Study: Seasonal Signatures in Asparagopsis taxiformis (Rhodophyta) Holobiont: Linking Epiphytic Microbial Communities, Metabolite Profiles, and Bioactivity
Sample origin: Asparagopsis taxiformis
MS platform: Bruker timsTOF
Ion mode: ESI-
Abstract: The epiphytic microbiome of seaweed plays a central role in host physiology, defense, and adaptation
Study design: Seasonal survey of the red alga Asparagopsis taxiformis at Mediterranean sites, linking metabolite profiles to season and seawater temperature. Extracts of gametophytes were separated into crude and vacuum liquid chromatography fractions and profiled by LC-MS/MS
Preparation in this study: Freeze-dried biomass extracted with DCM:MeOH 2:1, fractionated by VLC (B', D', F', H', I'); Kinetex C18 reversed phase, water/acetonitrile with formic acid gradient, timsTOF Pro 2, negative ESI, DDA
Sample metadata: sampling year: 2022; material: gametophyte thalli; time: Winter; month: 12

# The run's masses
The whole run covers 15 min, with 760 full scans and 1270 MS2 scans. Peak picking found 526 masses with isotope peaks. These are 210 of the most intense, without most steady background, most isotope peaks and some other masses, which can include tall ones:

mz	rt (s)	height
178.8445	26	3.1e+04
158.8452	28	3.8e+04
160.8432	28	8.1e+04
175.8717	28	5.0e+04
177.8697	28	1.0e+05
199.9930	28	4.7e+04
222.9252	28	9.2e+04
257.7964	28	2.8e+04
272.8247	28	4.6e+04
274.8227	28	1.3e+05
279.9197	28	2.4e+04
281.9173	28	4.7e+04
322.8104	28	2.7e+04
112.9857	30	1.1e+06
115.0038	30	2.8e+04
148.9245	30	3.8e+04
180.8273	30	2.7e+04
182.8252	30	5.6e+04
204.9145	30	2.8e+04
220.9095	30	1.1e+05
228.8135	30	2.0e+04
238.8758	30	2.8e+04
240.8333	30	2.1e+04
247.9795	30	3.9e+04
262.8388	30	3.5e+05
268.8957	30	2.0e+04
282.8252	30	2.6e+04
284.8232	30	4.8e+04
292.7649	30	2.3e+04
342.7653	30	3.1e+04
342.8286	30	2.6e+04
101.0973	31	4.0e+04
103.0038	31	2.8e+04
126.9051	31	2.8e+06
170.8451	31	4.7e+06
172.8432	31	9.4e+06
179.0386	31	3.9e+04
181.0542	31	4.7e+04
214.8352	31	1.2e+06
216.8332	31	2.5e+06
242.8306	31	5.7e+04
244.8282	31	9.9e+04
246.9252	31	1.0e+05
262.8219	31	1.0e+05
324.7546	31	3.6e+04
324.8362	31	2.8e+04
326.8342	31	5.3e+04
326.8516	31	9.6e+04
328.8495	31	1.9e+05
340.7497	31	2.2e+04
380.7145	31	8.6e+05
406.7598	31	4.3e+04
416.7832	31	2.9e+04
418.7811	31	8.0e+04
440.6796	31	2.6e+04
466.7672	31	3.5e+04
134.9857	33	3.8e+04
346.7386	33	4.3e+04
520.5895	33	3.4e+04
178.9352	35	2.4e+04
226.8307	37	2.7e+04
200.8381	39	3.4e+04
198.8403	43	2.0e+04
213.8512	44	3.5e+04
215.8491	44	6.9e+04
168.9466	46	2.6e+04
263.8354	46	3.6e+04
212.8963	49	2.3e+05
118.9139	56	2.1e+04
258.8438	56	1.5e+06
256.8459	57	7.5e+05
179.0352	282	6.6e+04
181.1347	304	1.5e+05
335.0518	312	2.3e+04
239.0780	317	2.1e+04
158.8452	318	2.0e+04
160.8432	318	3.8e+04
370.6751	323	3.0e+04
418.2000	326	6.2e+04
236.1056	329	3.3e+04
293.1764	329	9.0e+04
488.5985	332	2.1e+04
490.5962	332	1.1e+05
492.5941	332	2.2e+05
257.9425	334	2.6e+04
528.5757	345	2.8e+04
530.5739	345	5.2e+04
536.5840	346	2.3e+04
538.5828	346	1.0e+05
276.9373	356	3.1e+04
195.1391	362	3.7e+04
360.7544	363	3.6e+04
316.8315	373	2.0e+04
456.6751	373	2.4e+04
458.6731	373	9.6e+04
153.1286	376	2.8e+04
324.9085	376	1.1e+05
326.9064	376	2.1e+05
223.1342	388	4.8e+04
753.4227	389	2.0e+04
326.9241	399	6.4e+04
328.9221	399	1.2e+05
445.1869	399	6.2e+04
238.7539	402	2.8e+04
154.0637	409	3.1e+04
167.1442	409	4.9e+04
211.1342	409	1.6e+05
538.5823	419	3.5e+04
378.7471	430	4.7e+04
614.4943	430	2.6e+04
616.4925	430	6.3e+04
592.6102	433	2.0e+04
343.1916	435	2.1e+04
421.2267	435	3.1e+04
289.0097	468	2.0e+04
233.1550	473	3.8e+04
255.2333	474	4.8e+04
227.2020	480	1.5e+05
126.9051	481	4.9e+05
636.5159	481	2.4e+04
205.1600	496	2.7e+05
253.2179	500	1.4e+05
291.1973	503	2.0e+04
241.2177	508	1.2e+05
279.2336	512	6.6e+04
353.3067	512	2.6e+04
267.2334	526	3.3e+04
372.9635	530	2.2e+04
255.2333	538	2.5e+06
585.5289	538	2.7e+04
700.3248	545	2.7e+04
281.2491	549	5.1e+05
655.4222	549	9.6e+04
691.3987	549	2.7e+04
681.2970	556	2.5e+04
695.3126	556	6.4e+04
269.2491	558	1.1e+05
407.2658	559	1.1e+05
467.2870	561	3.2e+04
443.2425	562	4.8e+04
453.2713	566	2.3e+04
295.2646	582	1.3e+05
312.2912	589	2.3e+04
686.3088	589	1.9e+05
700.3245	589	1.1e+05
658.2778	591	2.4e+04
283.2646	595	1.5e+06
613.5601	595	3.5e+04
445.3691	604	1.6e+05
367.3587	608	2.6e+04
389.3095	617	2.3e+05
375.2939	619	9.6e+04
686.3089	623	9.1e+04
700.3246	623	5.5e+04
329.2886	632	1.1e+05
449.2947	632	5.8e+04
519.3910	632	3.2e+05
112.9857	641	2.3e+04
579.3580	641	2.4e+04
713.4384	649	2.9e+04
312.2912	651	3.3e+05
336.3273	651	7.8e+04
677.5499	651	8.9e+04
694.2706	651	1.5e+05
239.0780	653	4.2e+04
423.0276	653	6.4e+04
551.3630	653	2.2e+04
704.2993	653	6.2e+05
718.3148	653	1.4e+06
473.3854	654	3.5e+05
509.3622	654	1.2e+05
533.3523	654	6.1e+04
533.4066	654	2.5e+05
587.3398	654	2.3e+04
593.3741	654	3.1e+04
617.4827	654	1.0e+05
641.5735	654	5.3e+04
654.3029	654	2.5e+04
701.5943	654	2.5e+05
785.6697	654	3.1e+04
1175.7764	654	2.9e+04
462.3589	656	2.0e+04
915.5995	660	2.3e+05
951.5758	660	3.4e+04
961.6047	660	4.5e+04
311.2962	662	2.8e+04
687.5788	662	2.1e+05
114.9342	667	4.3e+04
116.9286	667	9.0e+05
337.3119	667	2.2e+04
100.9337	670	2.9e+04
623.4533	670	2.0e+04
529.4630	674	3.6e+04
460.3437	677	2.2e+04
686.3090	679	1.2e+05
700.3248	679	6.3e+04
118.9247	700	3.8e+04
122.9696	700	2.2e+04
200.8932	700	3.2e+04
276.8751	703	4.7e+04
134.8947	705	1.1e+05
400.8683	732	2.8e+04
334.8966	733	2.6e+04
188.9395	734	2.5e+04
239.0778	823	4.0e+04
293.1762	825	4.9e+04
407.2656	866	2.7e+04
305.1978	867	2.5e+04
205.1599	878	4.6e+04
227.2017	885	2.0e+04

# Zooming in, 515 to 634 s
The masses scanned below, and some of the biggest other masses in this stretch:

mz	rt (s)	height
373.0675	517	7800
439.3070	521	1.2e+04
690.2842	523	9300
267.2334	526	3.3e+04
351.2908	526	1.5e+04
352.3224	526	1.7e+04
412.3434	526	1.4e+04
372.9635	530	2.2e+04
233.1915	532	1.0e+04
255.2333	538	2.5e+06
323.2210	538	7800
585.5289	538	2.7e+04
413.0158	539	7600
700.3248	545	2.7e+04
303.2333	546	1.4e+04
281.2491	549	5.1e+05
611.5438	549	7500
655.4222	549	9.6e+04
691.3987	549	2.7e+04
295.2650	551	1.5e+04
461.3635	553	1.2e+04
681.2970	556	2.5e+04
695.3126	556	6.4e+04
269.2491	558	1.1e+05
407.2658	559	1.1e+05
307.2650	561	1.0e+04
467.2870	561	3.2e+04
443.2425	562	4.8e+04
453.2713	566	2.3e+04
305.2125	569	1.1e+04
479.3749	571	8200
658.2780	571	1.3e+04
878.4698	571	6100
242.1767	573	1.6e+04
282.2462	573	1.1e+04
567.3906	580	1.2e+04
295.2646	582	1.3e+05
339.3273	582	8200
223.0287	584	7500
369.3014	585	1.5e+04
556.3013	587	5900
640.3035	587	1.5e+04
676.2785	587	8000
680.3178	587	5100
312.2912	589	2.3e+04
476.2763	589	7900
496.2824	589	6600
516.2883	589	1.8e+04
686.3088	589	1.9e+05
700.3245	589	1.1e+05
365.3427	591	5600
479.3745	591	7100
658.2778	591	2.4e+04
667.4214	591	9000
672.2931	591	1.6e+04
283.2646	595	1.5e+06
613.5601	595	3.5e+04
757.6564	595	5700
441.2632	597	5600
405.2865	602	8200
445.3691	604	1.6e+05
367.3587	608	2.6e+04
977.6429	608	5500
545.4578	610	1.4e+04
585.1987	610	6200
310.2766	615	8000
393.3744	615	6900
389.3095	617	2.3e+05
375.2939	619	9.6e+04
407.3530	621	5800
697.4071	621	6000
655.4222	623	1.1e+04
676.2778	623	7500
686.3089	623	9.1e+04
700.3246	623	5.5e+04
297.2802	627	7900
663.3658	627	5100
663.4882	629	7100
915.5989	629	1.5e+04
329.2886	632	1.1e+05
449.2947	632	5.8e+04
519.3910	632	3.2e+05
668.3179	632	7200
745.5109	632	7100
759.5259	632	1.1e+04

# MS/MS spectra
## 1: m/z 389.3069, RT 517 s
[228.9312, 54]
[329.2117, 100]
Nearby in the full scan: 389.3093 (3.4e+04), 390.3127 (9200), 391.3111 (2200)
Ion formula probably C25H41O3-. This scan alone may not settle the call. Much of the strong signal is not assigned to this ion.

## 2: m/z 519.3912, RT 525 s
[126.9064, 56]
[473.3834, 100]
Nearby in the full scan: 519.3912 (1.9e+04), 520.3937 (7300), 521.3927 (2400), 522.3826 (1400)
Ion formula probably C28H55O8-.
Assigned peaks: 473.3834 C27H53O6- (CH2O2 lost)

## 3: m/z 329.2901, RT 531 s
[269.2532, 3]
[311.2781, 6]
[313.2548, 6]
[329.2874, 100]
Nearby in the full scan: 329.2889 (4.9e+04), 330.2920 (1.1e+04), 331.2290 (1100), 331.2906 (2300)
Ion formula probably C20H41OS-. This scan alone may not settle the call.

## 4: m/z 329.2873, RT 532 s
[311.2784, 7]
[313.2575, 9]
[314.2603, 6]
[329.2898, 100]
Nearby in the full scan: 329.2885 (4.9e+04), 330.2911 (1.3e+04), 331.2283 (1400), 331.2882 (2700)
Ion formula probably C20H41OS-.
Assigned peaks: 329.2898 C20H41OS- precursor; 313.2575 C19H37OS- (CH4 lost); 311.2784 C20H39S- (H2O lost)

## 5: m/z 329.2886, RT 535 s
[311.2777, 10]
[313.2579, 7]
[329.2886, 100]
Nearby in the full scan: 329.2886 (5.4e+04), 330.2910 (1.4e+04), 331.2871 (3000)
Ion formula probably C20H41OS-. This scan alone may not settle the call.
Assigned peaks: 329.2886 C20H41OS- precursor; 313.2579 C19H37OS- (CH4 lost); 311.2777 C20H39S- (H2O lost)

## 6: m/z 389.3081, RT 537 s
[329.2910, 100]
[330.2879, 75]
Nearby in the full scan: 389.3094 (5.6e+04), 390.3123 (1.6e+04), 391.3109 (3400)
Ion formula C25H41O3-; adduct and structure open. This scan alone may not settle the call. Much of the strong signal is not assigned to this ion.

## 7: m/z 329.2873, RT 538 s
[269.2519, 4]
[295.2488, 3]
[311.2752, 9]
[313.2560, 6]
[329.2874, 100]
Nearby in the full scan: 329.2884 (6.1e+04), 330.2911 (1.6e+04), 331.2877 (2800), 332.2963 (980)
Ion formula probably C20H41OS-. This scan alone may not settle the call.

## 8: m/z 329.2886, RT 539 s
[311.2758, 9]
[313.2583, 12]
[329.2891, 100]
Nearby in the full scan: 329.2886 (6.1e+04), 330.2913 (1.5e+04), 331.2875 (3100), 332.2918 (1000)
Ion formula probably C20H41OS-. This scan alone may not settle the call.
Assigned peaks: 329.2891 C20H41OS- precursor; 313.2583 C19H37OS- (CH4 lost)

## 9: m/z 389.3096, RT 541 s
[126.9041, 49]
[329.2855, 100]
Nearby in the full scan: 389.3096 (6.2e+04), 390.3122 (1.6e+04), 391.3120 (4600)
Ion formula probably C22H45O3S-. This ion alone may not settle the call.

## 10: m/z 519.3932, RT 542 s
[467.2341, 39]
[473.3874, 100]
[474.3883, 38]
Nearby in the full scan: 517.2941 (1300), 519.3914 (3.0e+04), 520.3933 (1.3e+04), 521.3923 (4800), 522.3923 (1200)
Ion formula probably C28H55O8-. This scan alone may not settle the call.

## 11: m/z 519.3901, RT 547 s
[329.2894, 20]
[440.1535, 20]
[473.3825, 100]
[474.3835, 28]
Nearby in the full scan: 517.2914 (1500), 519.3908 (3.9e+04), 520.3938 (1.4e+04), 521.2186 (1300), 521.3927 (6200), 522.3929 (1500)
Ion formula C28H55O8-; adduct and structure open. This scan alone may not settle the call.

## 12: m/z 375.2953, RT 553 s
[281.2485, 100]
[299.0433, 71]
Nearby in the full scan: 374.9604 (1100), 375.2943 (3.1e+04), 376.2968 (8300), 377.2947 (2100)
Ion formula probably C21H43O3S-. This ion alone may not settle the call.
Assigned peaks: 281.2485 C18H33O2-

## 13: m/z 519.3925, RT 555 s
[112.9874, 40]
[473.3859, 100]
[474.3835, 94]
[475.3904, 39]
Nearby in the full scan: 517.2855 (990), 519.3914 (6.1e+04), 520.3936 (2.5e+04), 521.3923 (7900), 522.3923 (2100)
Ion formula probably C28H55O8-.
Assigned peaks: 473.3859 C27H53O6- (CH2O2 lost); 112.9874 C4HO4-

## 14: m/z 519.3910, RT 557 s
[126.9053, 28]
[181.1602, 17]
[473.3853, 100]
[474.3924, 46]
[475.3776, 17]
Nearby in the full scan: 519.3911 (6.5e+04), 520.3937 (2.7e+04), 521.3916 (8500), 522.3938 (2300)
Ion formula probably C28H55O8-.
Assigned peaks: 473.3853 C27H53O6- (CH2O2 lost); 181.1602 C12H21O-

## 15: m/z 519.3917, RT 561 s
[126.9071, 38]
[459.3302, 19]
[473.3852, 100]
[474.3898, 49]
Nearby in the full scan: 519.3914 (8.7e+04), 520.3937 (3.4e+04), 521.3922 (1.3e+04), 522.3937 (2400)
Ion formula probably C28H55O8-.

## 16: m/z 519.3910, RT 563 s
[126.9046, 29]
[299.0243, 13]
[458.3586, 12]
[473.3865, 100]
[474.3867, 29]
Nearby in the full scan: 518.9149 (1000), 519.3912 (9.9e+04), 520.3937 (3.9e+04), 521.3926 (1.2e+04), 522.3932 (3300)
Ion formula probably C28H55O8-.
Assigned peaks: 473.3865 C27H53O6- (CH2O2 lost)

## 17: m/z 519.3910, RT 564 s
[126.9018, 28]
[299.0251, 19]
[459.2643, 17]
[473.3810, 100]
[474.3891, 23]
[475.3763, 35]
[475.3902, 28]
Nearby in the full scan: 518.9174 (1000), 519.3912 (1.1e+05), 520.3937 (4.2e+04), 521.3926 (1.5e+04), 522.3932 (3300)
Ion formula probably C28H55O8-. This scan alone may not settle the call. Much of the strong signal is not assigned to this ion.

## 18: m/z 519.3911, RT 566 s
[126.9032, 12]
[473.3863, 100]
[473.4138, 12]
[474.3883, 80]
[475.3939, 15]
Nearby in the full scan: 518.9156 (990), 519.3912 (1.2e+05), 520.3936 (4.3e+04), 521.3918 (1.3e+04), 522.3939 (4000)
Ion formula C28H55O8-; adduct and structure open. This scan alone may not settle the call.

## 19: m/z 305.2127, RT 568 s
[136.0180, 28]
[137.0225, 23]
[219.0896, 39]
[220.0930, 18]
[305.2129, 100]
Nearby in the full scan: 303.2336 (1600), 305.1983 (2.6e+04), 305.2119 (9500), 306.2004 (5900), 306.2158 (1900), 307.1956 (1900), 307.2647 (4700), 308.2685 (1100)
Ion formula probably C19H29O3-. This scan alone may not settle the call. The spectrum may be mixed.

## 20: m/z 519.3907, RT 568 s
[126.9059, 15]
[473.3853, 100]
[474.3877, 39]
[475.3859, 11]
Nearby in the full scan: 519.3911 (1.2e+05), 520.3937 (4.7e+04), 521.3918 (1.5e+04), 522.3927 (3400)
Ion formula probably C28H55O8-. This scan alone may not settle the call.
Assigned peaks: 473.3853 C27H53O6- (CH2O2 lost)

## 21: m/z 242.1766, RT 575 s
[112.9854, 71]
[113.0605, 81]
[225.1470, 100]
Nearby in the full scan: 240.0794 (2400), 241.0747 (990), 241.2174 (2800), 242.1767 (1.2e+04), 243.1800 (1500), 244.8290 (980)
C13H24NO3-; most likely C13H25NO3 as [M-H]-. No structure assigned.

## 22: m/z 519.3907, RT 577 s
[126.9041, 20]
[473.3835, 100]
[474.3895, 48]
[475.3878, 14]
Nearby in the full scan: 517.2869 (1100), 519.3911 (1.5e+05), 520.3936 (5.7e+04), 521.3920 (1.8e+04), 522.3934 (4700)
Ion formula C28H55O8-; adduct and structure open. This scan alone may not settle the call.
Assigned peaks: 473.3835 C27H53O6- (CH2O2 lost)

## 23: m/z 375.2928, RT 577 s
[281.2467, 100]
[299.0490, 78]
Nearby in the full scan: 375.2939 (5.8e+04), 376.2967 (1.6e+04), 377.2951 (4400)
Ion formula probably C21H43O3S-. This ion alone may not settle the call.

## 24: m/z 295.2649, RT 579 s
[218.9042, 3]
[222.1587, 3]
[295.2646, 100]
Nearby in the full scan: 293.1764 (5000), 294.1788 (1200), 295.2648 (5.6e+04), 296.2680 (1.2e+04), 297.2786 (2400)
Ion formula probably C19H35O2-. This scan alone may not settle the call.

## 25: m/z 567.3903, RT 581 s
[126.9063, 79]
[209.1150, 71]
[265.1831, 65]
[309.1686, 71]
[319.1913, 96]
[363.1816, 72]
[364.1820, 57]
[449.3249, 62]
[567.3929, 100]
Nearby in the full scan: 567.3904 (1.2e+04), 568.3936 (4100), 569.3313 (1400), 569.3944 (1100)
Ion formula probably C32H55O8-. This scan alone may not settle the call.

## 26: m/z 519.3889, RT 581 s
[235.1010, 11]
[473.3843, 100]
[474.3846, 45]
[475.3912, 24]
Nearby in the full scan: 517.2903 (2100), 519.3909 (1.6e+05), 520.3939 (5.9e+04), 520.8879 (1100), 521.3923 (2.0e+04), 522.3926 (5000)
Ion formula C28H55O8-; adduct and structure open. This scan alone may not settle the call.
Assigned peaks: 473.3843 C27H53O6- (CH2O2 lost)

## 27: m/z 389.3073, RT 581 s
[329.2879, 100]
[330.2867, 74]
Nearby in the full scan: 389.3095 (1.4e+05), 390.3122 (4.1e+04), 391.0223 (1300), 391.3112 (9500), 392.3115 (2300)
Ion formula C25H41O3-; adduct and structure open. This scan alone may not settle the call.

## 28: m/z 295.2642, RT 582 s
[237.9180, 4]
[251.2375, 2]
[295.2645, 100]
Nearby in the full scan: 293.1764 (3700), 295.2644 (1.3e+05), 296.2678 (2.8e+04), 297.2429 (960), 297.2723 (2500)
Ion formula C19H35O2-; adduct and structure open. This scan alone may not settle the call.

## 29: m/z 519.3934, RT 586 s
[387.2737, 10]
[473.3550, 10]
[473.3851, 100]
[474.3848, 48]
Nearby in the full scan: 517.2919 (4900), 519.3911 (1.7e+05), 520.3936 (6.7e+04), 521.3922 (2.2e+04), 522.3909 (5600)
Ion formula probably C28H55O8-.
Assigned peaks: 473.3851 C27H53O6- (CH2O2 lost)

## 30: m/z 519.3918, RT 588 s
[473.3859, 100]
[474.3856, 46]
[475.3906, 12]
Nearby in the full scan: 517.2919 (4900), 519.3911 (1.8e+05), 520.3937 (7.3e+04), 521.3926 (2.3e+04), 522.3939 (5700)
Ion formula C28H55O8-; adduct and structure open. This scan alone may not settle the call.
Assigned peaks: 473.3859 C27H53O6- (CH2O2 lost)

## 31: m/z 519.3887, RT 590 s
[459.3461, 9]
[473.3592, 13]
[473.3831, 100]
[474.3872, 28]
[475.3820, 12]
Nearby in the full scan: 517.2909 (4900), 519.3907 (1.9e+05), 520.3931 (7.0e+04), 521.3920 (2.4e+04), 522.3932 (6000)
Ion formula C28H55O8-; adduct and structure open. This scan alone may not settle the call.
Assigned peaks: 473.3831 C27H53O6- (CH2O2 lost)

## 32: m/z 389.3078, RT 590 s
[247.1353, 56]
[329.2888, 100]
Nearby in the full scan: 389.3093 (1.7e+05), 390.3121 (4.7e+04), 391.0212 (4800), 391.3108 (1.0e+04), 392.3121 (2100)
Ion formula C25H41O3-; adduct and structure open. This scan alone may not settle the call. Much of the strong signal is not assigned to this ion.

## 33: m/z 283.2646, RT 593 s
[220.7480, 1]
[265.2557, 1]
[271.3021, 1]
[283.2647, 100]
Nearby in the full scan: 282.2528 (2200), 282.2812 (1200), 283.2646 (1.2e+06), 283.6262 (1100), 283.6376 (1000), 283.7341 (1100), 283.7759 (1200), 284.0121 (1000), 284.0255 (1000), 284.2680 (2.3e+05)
Ion formula C18H35O2-; adduct and structure open. This scan alone may not settle the call.

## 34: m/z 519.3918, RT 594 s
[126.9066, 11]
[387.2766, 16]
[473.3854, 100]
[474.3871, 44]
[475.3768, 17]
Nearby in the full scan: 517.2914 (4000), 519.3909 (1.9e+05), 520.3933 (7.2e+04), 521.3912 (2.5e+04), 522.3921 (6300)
Ion formula probably C28H55O8-. This scan alone may not settle the call.
Assigned peaks: 473.3854 C27H53O6- (CH2O2 lost); 387.2766 C21H39O6-

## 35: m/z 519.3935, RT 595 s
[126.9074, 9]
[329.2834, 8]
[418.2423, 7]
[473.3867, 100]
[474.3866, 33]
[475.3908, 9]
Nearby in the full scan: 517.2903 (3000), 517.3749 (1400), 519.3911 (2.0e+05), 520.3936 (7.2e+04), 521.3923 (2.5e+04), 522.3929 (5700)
Ion formula probably C34H51N2O2-. This scan alone may not settle the call.

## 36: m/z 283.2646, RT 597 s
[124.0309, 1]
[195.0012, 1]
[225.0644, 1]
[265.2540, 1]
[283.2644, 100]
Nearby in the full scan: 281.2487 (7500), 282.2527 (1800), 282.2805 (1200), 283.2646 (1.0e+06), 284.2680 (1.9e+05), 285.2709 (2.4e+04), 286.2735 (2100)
C18H35O2-; most likely C18H36O2 as [M-H]-. No structure assigned.

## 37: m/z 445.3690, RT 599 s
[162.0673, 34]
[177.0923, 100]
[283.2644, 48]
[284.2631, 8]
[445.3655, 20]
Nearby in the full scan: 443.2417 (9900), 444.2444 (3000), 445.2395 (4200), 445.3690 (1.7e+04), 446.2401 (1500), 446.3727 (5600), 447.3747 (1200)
[M-H]- of C29H50O3; a weak lead is Tocopherylquinone, CC1=C(C)C(=O)C(CCC(C)(O)CCCC(C)CCCC(C)CCCC(C)C)=C(C)C1=O or something close to it.
Assigned peaks: 445.3655 C29H49O3- precursor; 283.2644 C18H35O2-; 177.0923 C11H13O2-

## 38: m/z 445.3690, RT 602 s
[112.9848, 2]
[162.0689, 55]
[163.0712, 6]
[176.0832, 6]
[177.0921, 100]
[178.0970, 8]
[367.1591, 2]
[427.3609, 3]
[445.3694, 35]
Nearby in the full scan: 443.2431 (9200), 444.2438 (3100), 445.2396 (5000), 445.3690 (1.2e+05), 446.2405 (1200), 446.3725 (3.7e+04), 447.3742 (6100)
[M-H]- of C29H50O3; probably Tocopherylquinone, CC1=C(C)C(=O)C(CCC(C)(O)CCCC(C)CCCC(C)CCCC(C)C)=C(C)C1=O or a near isomer. Likely class: Prenol lipids.
Assigned peaks: 445.3694 C29H49O3- precursor; 177.0921 C11H13O2-; 162.0689 C10H10O2-•

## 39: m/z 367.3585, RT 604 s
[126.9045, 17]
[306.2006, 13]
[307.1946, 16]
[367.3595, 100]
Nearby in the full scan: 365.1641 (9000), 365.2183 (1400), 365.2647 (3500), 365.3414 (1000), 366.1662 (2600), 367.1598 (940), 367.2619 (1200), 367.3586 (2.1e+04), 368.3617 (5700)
Ion formula probably C24H47O2-. This scan alone may not settle the call.

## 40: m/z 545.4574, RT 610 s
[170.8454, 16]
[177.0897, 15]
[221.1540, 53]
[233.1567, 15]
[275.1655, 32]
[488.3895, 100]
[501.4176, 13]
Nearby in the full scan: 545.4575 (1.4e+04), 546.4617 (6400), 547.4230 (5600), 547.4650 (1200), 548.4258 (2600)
C35H61O4-; most likely C35H62O4 as [M-H]-. No structure assigned.

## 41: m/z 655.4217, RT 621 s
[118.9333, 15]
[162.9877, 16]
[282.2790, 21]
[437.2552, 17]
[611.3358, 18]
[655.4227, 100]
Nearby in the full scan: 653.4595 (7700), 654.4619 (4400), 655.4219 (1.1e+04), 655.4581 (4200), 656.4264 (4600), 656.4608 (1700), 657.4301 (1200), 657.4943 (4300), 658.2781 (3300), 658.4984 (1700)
Ion formula C39H59O8-; adduct and structure open. This scan alone may not settle the call.

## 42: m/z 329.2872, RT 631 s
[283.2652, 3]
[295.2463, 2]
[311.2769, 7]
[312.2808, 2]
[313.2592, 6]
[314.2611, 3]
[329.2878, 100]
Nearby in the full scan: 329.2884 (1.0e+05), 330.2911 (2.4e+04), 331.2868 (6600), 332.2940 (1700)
Ion formula probably C20H41OS-. This scan alone may not settle the call.

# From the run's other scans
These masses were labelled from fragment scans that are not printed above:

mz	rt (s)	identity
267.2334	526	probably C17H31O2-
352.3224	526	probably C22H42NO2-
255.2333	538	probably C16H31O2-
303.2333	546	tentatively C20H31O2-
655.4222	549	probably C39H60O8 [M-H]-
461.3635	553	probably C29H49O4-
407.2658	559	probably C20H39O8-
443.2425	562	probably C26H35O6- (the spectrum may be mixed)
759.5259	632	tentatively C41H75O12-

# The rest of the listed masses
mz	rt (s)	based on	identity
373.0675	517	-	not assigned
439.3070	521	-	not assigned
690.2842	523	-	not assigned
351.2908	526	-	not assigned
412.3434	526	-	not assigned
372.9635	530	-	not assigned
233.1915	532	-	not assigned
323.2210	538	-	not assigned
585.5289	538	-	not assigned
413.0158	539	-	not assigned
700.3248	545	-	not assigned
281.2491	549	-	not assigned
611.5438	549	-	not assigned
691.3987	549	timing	probably [M+Cl]- of the molecule that gives 655.4222 (C39H60O8)
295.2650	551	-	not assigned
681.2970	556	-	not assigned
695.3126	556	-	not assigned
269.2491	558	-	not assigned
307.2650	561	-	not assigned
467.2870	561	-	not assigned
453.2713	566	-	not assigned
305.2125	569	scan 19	tentatively C19H29O3- (the spectrum may be mixed)
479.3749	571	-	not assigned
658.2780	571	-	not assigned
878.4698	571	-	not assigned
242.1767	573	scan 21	probably C13H25NO3 [M-H]-
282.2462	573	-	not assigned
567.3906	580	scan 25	tentatively C32H55O8-
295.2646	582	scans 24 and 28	tentatively C19H35O2-
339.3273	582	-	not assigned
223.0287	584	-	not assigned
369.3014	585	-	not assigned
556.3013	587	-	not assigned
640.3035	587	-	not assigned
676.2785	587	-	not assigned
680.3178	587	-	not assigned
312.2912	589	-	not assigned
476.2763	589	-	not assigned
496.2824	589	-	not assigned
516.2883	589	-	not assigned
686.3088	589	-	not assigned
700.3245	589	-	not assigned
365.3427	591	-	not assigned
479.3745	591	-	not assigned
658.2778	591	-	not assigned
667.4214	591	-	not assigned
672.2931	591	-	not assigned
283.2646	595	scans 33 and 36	probably C18H36O2 [M-H]-
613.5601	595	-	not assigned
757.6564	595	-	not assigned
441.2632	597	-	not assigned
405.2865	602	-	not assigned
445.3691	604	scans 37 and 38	likely Tocopherylquinone or an isomer, C29H50O3 [M-H]-
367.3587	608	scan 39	tentatively C24H47O2-
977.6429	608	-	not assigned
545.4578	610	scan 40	probably C35H62O4 [M-H]-
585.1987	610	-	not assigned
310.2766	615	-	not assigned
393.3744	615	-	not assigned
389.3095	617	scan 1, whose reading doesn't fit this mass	not assigned
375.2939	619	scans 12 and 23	tentatively C21H43O3S-
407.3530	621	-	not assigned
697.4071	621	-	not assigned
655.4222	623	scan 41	probably C39H59O8-
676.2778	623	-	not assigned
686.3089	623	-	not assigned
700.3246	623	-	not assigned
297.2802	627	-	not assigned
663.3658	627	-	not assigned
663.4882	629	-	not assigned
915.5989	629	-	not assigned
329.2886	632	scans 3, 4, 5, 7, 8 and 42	tentatively C20H41OS-
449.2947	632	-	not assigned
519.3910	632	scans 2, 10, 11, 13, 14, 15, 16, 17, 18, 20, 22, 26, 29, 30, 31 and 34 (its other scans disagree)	tentatively C28H55O8-
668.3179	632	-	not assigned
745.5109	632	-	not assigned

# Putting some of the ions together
- At 549 s, 2 masses probably come from one molecule, C39H60O8: 655.4222 [M-H]- and 691.3987 [M+Cl]-.